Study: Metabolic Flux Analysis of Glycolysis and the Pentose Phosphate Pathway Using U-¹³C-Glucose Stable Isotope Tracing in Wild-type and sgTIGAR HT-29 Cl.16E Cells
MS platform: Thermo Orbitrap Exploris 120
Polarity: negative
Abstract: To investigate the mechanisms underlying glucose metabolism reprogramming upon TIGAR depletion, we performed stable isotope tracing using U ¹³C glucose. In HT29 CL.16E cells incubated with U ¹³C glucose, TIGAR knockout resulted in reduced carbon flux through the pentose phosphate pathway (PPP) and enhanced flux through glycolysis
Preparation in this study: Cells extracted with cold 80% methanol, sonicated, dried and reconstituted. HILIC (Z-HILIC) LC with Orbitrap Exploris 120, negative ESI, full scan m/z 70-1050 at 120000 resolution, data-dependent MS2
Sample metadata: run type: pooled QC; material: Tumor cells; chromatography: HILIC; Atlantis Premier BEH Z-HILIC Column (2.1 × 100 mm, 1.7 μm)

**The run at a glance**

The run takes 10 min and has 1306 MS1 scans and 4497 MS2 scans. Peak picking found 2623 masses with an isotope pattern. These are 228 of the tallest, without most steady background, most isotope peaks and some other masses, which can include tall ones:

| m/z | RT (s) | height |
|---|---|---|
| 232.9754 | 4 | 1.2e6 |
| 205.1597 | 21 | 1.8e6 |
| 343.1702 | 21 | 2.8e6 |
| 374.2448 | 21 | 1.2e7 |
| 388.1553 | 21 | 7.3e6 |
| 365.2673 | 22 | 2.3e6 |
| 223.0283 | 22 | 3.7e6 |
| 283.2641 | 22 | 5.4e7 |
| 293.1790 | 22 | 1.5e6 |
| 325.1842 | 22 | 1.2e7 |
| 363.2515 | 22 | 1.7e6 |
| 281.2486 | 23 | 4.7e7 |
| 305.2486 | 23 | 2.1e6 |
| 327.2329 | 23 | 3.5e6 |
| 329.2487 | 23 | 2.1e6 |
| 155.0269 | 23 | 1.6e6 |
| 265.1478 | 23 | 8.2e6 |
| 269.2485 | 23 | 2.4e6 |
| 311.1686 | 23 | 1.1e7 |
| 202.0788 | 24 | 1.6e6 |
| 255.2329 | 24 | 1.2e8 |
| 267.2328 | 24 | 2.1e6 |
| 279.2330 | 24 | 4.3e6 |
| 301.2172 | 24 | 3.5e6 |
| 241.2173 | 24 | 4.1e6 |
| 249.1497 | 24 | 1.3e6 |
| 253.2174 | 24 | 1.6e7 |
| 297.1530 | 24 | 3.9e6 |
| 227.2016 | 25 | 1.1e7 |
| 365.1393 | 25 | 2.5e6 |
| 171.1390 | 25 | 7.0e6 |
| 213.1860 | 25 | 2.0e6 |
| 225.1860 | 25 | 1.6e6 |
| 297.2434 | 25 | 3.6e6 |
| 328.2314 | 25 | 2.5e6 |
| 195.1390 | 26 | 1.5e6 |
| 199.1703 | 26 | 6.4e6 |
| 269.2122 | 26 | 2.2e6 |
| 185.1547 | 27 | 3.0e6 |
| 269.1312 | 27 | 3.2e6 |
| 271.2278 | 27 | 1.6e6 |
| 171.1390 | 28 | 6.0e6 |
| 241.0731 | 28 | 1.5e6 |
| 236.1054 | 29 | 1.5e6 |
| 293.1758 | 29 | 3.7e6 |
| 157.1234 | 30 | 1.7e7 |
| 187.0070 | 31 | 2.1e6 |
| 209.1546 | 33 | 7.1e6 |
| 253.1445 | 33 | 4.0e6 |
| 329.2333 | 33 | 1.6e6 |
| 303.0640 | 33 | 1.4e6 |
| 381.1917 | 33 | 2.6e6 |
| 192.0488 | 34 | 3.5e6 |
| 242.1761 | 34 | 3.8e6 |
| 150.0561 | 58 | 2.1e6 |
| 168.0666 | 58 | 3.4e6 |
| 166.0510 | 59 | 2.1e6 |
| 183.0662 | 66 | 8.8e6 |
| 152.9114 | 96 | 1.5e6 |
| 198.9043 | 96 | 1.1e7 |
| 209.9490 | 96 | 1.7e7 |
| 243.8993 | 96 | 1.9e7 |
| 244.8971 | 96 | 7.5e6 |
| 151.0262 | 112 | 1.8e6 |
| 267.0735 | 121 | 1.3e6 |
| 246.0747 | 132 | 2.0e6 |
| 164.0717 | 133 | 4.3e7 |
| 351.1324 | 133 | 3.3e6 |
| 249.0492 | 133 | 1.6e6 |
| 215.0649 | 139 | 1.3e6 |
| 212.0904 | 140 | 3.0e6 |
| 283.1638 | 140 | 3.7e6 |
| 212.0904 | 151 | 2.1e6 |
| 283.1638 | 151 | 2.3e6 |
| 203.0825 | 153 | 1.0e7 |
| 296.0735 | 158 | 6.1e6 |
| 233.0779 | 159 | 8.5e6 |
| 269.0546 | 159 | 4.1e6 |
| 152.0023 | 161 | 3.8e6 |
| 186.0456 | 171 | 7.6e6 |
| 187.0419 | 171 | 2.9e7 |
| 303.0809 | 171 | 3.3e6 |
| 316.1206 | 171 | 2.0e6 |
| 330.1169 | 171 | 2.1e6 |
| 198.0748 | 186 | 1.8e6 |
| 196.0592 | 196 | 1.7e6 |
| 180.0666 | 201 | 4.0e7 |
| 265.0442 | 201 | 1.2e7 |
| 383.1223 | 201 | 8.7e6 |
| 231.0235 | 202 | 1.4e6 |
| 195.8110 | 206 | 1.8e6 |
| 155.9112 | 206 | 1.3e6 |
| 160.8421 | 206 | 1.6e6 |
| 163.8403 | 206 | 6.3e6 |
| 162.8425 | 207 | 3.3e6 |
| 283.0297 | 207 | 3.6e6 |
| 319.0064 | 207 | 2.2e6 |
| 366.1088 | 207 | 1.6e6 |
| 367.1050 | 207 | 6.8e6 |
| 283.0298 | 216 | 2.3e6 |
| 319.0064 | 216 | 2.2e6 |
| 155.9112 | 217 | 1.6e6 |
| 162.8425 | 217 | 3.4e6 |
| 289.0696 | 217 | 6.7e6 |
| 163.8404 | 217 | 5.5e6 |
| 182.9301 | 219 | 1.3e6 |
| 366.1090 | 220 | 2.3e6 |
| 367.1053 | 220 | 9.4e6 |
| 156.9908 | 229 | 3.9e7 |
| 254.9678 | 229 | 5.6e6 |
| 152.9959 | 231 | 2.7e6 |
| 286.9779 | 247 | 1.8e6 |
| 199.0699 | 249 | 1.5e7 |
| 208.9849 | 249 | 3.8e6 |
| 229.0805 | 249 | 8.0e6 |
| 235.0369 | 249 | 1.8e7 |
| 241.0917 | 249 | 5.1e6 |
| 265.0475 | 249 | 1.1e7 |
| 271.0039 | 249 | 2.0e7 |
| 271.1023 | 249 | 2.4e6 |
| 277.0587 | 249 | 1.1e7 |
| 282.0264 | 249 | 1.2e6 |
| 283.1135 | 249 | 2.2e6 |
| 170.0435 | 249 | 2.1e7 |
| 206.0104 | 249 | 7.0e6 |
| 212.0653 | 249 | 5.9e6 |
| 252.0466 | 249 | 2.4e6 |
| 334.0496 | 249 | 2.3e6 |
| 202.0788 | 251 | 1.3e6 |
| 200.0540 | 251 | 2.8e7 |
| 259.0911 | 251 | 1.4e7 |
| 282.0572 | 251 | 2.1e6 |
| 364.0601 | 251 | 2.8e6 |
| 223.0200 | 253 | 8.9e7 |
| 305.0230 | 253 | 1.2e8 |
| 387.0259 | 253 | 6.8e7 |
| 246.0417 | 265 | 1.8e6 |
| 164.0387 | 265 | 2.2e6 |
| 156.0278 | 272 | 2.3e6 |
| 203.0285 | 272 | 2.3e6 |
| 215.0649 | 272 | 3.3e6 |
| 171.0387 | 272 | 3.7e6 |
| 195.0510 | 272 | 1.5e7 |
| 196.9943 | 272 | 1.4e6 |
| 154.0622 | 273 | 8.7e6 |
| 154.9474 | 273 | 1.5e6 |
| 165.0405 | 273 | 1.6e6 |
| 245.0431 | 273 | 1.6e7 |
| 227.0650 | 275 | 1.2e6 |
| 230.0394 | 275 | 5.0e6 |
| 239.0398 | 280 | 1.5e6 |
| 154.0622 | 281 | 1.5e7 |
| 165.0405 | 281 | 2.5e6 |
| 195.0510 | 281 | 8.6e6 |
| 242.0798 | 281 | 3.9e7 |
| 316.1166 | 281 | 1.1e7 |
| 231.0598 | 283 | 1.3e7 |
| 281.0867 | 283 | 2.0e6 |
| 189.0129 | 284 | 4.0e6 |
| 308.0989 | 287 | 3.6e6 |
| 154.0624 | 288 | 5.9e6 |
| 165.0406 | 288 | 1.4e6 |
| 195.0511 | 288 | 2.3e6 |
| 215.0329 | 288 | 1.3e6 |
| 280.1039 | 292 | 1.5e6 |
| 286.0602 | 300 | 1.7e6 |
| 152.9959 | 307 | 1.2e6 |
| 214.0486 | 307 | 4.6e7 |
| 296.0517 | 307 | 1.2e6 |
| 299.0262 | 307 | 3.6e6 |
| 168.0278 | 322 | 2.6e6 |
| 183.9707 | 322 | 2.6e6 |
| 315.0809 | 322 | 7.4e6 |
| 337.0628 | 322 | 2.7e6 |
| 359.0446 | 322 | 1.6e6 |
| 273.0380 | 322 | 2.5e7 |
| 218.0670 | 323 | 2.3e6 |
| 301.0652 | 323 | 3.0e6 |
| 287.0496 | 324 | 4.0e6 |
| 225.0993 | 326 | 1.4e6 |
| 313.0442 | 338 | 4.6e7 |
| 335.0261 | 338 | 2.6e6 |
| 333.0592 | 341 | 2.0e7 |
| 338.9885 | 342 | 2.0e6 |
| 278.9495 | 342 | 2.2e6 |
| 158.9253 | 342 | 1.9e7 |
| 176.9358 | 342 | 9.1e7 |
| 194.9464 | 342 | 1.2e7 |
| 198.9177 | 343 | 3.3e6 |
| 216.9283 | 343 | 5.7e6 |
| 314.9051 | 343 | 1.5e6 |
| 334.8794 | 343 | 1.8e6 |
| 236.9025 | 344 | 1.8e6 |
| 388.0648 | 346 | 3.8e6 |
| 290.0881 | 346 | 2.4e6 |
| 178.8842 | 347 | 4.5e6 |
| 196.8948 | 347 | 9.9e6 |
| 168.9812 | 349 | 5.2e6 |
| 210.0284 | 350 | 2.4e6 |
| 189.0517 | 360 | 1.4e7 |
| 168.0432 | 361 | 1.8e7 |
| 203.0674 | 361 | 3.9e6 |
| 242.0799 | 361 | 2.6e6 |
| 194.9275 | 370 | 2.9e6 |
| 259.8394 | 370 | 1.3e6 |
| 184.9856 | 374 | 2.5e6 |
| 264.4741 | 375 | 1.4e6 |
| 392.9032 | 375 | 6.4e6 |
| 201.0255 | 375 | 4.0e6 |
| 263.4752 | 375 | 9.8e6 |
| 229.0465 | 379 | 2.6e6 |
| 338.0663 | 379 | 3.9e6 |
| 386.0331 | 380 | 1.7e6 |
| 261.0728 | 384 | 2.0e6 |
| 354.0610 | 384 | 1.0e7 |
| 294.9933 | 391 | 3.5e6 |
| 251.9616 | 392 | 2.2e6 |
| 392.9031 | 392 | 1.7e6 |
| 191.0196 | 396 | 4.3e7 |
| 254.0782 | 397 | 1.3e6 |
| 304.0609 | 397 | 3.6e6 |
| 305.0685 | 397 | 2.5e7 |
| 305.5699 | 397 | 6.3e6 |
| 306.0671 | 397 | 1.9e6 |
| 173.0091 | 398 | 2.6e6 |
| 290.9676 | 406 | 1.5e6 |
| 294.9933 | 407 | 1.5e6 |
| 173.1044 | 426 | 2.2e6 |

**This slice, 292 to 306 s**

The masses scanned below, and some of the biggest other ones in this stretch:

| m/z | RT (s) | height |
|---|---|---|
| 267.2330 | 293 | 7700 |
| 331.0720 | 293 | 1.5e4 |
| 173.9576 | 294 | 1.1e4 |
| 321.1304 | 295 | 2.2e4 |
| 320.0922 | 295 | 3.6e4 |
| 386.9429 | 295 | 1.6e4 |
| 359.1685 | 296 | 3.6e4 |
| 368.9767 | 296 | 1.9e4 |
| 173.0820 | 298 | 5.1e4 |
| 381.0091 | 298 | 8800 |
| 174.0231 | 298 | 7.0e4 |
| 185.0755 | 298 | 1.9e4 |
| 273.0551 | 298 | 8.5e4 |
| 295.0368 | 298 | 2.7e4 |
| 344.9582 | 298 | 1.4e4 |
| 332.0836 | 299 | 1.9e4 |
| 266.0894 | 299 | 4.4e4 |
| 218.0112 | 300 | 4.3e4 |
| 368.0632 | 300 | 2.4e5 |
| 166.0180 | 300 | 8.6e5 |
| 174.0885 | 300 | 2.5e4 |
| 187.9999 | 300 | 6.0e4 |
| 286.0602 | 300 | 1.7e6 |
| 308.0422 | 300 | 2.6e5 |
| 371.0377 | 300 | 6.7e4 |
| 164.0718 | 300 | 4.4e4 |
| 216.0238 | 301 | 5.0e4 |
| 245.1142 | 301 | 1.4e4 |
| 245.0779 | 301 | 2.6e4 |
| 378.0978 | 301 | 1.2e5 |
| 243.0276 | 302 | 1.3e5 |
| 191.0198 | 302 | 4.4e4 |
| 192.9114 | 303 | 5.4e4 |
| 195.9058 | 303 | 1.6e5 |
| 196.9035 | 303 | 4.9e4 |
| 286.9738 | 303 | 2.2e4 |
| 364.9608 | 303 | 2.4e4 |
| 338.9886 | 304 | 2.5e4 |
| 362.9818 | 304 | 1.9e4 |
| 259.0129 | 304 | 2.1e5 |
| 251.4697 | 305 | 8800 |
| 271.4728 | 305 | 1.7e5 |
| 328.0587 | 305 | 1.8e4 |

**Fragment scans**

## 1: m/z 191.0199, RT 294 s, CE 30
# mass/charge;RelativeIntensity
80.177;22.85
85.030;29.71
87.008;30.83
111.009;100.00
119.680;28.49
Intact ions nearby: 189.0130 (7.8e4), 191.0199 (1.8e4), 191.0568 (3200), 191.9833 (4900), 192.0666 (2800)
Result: Tentatively Citric acid, O=C(O)CC(O)(CC(=O)O)C(=O)O or a related isomer (C6H8O7, [M-H]-). Likely class: Carboxylic acids and derivatives.
Structure candidates for C6H8O7 [M-H]-, most likely first:
Citric acid, O=C(O)CC(O)(CC(=O)O)C(=O)O: 0.43
none of these: 0.57
Assigned peaks:
85.030 C4H5O2-
87.008 C3H3O3-
111.009 C5H3O3-

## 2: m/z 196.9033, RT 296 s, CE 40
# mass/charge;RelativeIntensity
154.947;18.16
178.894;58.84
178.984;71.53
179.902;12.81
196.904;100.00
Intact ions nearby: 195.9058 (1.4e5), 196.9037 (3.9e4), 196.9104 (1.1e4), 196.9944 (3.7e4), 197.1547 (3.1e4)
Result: Likely inorganic or metal-containing ion. The spectrum may be mixed.

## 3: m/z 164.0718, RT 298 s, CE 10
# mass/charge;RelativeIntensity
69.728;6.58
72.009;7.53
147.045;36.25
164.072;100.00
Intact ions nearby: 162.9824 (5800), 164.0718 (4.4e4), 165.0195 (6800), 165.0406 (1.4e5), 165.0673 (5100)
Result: Phenylalanine, NC(Cc1ccccc1)C(=O)O; C9H11NO2, [M-H]-. No standard was run. Likely class: Carboxylic acids and derivatives.
Structure candidates for C9H11NO2 [M-H]-, most likely first:
Phenylalanine, NC(Cc1ccccc1)C(=O)O: 0.97
none of these: 0.03
Assigned peaks:
72.009 C2H2NO2-
147.045 C9H7O2-
164.072 C9H10NO2- (precursor)

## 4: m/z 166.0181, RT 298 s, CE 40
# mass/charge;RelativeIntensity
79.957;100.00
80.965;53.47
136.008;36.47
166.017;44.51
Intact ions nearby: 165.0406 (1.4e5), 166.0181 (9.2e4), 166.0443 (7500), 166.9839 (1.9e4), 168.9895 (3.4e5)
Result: [M-H]- of C4H9NO4S; best candidate, uncertain: 2-(2-oxoethylamino)ethanesulfonic acid, O=CCNCCS(=O)(=O)O.
Structure candidates for C4H9NO4S [M-H]-, most likely first:
2-(2-oxoethylamino)ethanesulfonic acid, O=CCNCCS(=O)(=O)O: 0.61
3-amino-4-oxobutane-1-sulfonic acid, NC(C=O)CCS(=O)(=O)O: 0.12
none of these: 0.27
Assigned peaks:
80.965 HO3S-
136.008 C3H6NO3S-
166.017 C4H8NO4S- (precursor)

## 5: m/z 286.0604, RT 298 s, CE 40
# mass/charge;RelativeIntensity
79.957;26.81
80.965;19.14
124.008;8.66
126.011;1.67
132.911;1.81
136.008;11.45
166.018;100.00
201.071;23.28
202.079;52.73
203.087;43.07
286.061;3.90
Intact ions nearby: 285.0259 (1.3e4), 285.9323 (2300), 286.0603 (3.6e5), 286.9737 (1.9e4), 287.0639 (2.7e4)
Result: Tentative composition C8H16NO8S-. This scan alone may not settle the call.
Structure candidates for C8H17NO8S [M-H]-, most likely first:
O=S(=O)(O)CCNC1OC(CO)C(O)C(O)C1O: 0.07
O=CC(NCCS(=O)(=O)O)C(O)C(O)C(O)CO (in silico): 0.03
none of these: 0.90
Assigned peaks:
80.965 HO3S-
124.008 C2H6NO3S-
136.008 C3H6NO3S-
166.018 C4H8NO4S-
286.061 C8H16NO8S- (precursor)

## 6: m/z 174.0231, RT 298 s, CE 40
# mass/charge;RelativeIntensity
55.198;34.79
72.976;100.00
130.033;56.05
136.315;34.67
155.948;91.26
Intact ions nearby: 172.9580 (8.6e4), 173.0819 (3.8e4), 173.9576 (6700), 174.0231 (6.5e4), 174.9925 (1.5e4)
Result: C6H8NO3S-; most likely C6H9NO3S as [M-H]-. No structure assigned. Some main peaks are unassigned, so the spectrum may be mixed.

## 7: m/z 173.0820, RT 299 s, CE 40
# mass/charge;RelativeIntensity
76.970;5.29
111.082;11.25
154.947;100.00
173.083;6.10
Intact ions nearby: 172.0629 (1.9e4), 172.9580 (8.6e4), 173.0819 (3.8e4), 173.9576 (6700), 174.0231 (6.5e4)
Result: C8H13O4-; most likely C8H14O4 as [M-H]-. No structure assigned. Some main peaks are unassigned, so the spectrum may be mixed. The spectrum may be mixed.

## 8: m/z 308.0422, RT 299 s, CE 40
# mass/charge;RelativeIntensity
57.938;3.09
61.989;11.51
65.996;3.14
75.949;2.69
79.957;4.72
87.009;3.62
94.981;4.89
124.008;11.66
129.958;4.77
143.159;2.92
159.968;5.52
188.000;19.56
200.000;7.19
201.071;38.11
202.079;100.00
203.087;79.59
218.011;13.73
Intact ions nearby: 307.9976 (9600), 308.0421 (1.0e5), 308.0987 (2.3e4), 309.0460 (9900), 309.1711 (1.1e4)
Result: Elutes with scan 5, and the two masses fit one molecule, C8H17NO8S, as [M-H]- there and [M+Na-2H]- here. The ion is then C8H15NNaO8S-.

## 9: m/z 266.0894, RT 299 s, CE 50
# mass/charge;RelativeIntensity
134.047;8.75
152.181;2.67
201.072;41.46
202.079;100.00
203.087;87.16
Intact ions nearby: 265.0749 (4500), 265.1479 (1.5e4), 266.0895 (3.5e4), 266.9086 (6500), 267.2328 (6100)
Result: Tentative composition C10H12N5O4-. Some main peaks are unassigned, so the spectrum may be mixed.

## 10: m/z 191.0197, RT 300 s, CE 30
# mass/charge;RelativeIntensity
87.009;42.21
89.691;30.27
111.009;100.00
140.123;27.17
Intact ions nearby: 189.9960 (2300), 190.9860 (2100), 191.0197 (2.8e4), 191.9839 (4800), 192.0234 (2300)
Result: C6H7O7-; most likely C6H8O7 as [M-H]-. No structure assigned.
Structure candidates for C6H8O7 [M-H]-, most likely first:
Citric acid, O=C(O)CC(O)(CC(=O)O)C(=O)O: 0.36
Glucaro-1,4-lactone, O=C1OC(C(O)C(=O)O)C(O)C1O: 0.10
4,5-dehydro-glucuronic acid, O=C(O)C1=C(O)C(O)C(O)C(O)O1: 0.07
none of these: 0.47
Assigned peaks:
87.009 C3H3O3-
111.009 C5H3O3-

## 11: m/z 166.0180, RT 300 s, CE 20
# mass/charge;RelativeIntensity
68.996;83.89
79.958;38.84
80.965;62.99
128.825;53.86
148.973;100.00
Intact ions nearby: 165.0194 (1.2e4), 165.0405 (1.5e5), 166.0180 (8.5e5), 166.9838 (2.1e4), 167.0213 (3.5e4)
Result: Appears at about the same time as scan 5, whose fragments include this mass, so it may be a piece formed before the scan. Going by this scan only: C4H8NO4S-; most likely C4H9NO4S as [M-H]-. No structure assigned. Some main peaks are unassigned, so the spectrum may be mixed.

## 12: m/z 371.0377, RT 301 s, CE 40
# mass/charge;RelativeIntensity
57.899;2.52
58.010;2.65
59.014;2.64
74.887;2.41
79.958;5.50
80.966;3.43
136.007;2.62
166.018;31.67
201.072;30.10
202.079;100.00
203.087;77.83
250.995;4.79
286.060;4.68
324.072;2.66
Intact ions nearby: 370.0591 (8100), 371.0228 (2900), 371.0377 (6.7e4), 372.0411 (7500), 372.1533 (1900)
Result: Formula candidates: C16H14Cl2FN2O3- 0.31.

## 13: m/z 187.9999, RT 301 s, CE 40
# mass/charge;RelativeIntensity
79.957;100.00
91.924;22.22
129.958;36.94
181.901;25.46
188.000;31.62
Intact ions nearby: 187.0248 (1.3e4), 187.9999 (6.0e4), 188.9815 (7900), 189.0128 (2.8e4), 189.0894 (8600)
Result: Appears at about the same time as scan 4, and the two masses fit one molecule, C4H9NO4S, as [M-H]- there and [M+Na-2H]- here. [M+Na-2H]- of C4H9NO4S; best candidate, uncertain: 2-(2-oxoethylamino)ethanesulfonic acid, O=CCNCCS(=O)(=O)O. Likely class: Organic sulfonic acids and derivatives. Another ion of the same compound would help confirm this.
Assigned peaks:
129.958 CHNNaO3S-
188.000 C4H7NNaO4S- (precursor)

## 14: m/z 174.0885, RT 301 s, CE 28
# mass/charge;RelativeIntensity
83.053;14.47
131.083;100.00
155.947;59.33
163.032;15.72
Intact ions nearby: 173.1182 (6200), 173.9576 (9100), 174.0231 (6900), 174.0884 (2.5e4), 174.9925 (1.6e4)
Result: C6H12N3O3-; most likely C6H13N3O3 as [M-H]-. No structure assigned.
Structure candidates for C6H13N3O3 [M-H]-, most likely first:
Citrulline, NC(=O)NCCCC(N)C(=O)O: 0.36
none of these: 0.64
Assigned peaks:
131.083 C5H11N2O2-

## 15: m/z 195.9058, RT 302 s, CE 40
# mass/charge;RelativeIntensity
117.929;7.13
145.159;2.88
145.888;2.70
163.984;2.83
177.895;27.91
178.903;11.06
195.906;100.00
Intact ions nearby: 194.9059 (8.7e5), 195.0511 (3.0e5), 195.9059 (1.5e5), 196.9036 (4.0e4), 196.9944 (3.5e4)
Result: Likely inorganic or metal-containing ion.

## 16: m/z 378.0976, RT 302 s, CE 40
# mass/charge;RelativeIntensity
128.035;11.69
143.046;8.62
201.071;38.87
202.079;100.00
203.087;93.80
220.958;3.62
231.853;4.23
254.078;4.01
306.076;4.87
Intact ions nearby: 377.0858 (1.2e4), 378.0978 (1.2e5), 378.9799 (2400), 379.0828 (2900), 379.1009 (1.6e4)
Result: Formula candidates: C16H17ClN5O4- 0.14. Low-mass fragments fit 143.046 C5H7N2O3-, 128.035 C5H6NO3-.

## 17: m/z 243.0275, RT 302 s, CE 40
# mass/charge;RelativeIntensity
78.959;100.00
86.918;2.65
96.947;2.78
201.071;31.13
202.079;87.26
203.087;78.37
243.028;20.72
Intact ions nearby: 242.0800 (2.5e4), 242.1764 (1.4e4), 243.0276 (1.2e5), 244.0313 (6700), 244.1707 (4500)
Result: C6H12O8P-; most likely C6H13O8P as [M-H]-. No structure assigned. Some main peaks are unassigned, so the spectrum may be mixed.

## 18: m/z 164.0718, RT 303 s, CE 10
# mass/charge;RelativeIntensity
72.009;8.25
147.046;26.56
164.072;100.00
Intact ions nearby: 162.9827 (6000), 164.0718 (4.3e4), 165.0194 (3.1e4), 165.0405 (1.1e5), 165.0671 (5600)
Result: Phenylalanine, NC(Cc1ccccc1)C(=O)O; C9H11NO2, [M-H]-. No standard was run. Likely class: Carboxylic acids and derivatives.
Structure candidates for C9H11NO2 [M-H]-, most likely first:
Phenylalanine, NC(Cc1ccccc1)C(=O)O: 0.97
none of these: 0.03
Assigned peaks:
72.009 C2H2NO2-
147.046 C9H7O2-
164.072 C9H10NO2- (precursor)

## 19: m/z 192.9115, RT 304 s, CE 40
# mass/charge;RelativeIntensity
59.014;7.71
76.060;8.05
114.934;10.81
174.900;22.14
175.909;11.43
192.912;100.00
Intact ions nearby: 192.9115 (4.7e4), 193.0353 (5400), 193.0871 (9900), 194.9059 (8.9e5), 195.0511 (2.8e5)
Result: Likely inorganic or metal-containing ion.

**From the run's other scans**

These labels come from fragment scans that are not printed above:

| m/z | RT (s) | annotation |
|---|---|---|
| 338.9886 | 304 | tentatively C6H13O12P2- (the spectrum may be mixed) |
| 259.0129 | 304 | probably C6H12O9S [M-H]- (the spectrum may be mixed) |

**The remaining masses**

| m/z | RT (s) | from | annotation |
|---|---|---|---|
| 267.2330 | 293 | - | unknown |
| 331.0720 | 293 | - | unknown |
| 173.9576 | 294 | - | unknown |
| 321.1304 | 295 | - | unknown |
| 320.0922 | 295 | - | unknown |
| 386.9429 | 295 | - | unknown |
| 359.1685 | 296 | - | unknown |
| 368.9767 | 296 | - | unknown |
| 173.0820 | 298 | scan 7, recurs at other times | probably C8H14O4 [M-H]- (the spectrum may be mixed) (perhaps background, or a peak's tail) |
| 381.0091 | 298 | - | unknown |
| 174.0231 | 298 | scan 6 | probably C6H9NO3S [M-H]- (the spectrum may be mixed) |
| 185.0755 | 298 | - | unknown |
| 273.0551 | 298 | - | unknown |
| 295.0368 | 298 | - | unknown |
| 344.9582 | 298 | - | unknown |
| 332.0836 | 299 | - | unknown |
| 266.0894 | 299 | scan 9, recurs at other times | tentatively C10H12N5O4- (the spectrum may be mixed) (perhaps background, or a peak's tail) |
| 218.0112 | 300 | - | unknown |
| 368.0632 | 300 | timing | probably [M-H+CH3COONa]- of the molecule that gives 286.0602 (tentatively C8H17NO8S) |
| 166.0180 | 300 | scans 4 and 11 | tentatively 2-(2-oxoethylamino)ethanesulfonic acid, C4H9NO4S [M-H]- |
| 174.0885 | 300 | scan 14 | probably C6H13N3O3 [M-H]- |
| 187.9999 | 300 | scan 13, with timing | probably [M+Na-2H]- of the molecule that gives 166.0180 (tentatively 2-(2-oxoethylamino)ethanesulfonic acid) |
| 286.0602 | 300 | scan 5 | tentatively C8H16NO8S-, which with 308.0422 and 368.0632 fits [M-H]- of C8H17NO8S |
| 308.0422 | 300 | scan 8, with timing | probably [M+Na-2H]- of the molecule that gives 286.0602 (tentatively C8H17NO8S) |
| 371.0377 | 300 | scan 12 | unknown |
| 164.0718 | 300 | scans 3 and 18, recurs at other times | Phenylalanine, C9H11NO2 [M-H]- (perhaps background, or a peak's tail) |
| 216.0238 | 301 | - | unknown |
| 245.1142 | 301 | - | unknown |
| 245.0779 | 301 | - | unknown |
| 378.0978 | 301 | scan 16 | unknown |
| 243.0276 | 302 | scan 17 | probably C6H13O8P [M-H]- (the spectrum may be mixed) |
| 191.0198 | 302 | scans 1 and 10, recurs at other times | tentatively Citric acid or an isomer, C6H8O7 [M-H]- (perhaps background, or a peak's tail) |
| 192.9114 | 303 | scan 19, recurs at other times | probably an inorganic or metal-containing ion (perhaps background, or a peak's tail) |
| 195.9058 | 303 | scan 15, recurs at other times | probably an inorganic or metal-containing ion (perhaps background, or a peak's tail) |
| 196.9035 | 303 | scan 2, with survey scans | probably an isotope peak of 194.9059 |
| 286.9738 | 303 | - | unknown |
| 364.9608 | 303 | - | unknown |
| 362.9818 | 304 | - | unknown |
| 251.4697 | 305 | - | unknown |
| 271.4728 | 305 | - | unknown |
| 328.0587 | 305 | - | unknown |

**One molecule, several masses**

- At 300 s, 2 masses probably come from one molecule, tentatively 2-(2-oxoethylamino)ethanesulfonic acid (C4H9NO4S): 166.0180 [M-H]- and 187.9999 [M+Na-2H]-.
- At 300 s, 3 masses probably come from one molecule, C8H17NO8S: 286.0602 [M-H]-, 308.0422 [M+Na-2H]- and 368.0632 [M-H+CH3COONa]-.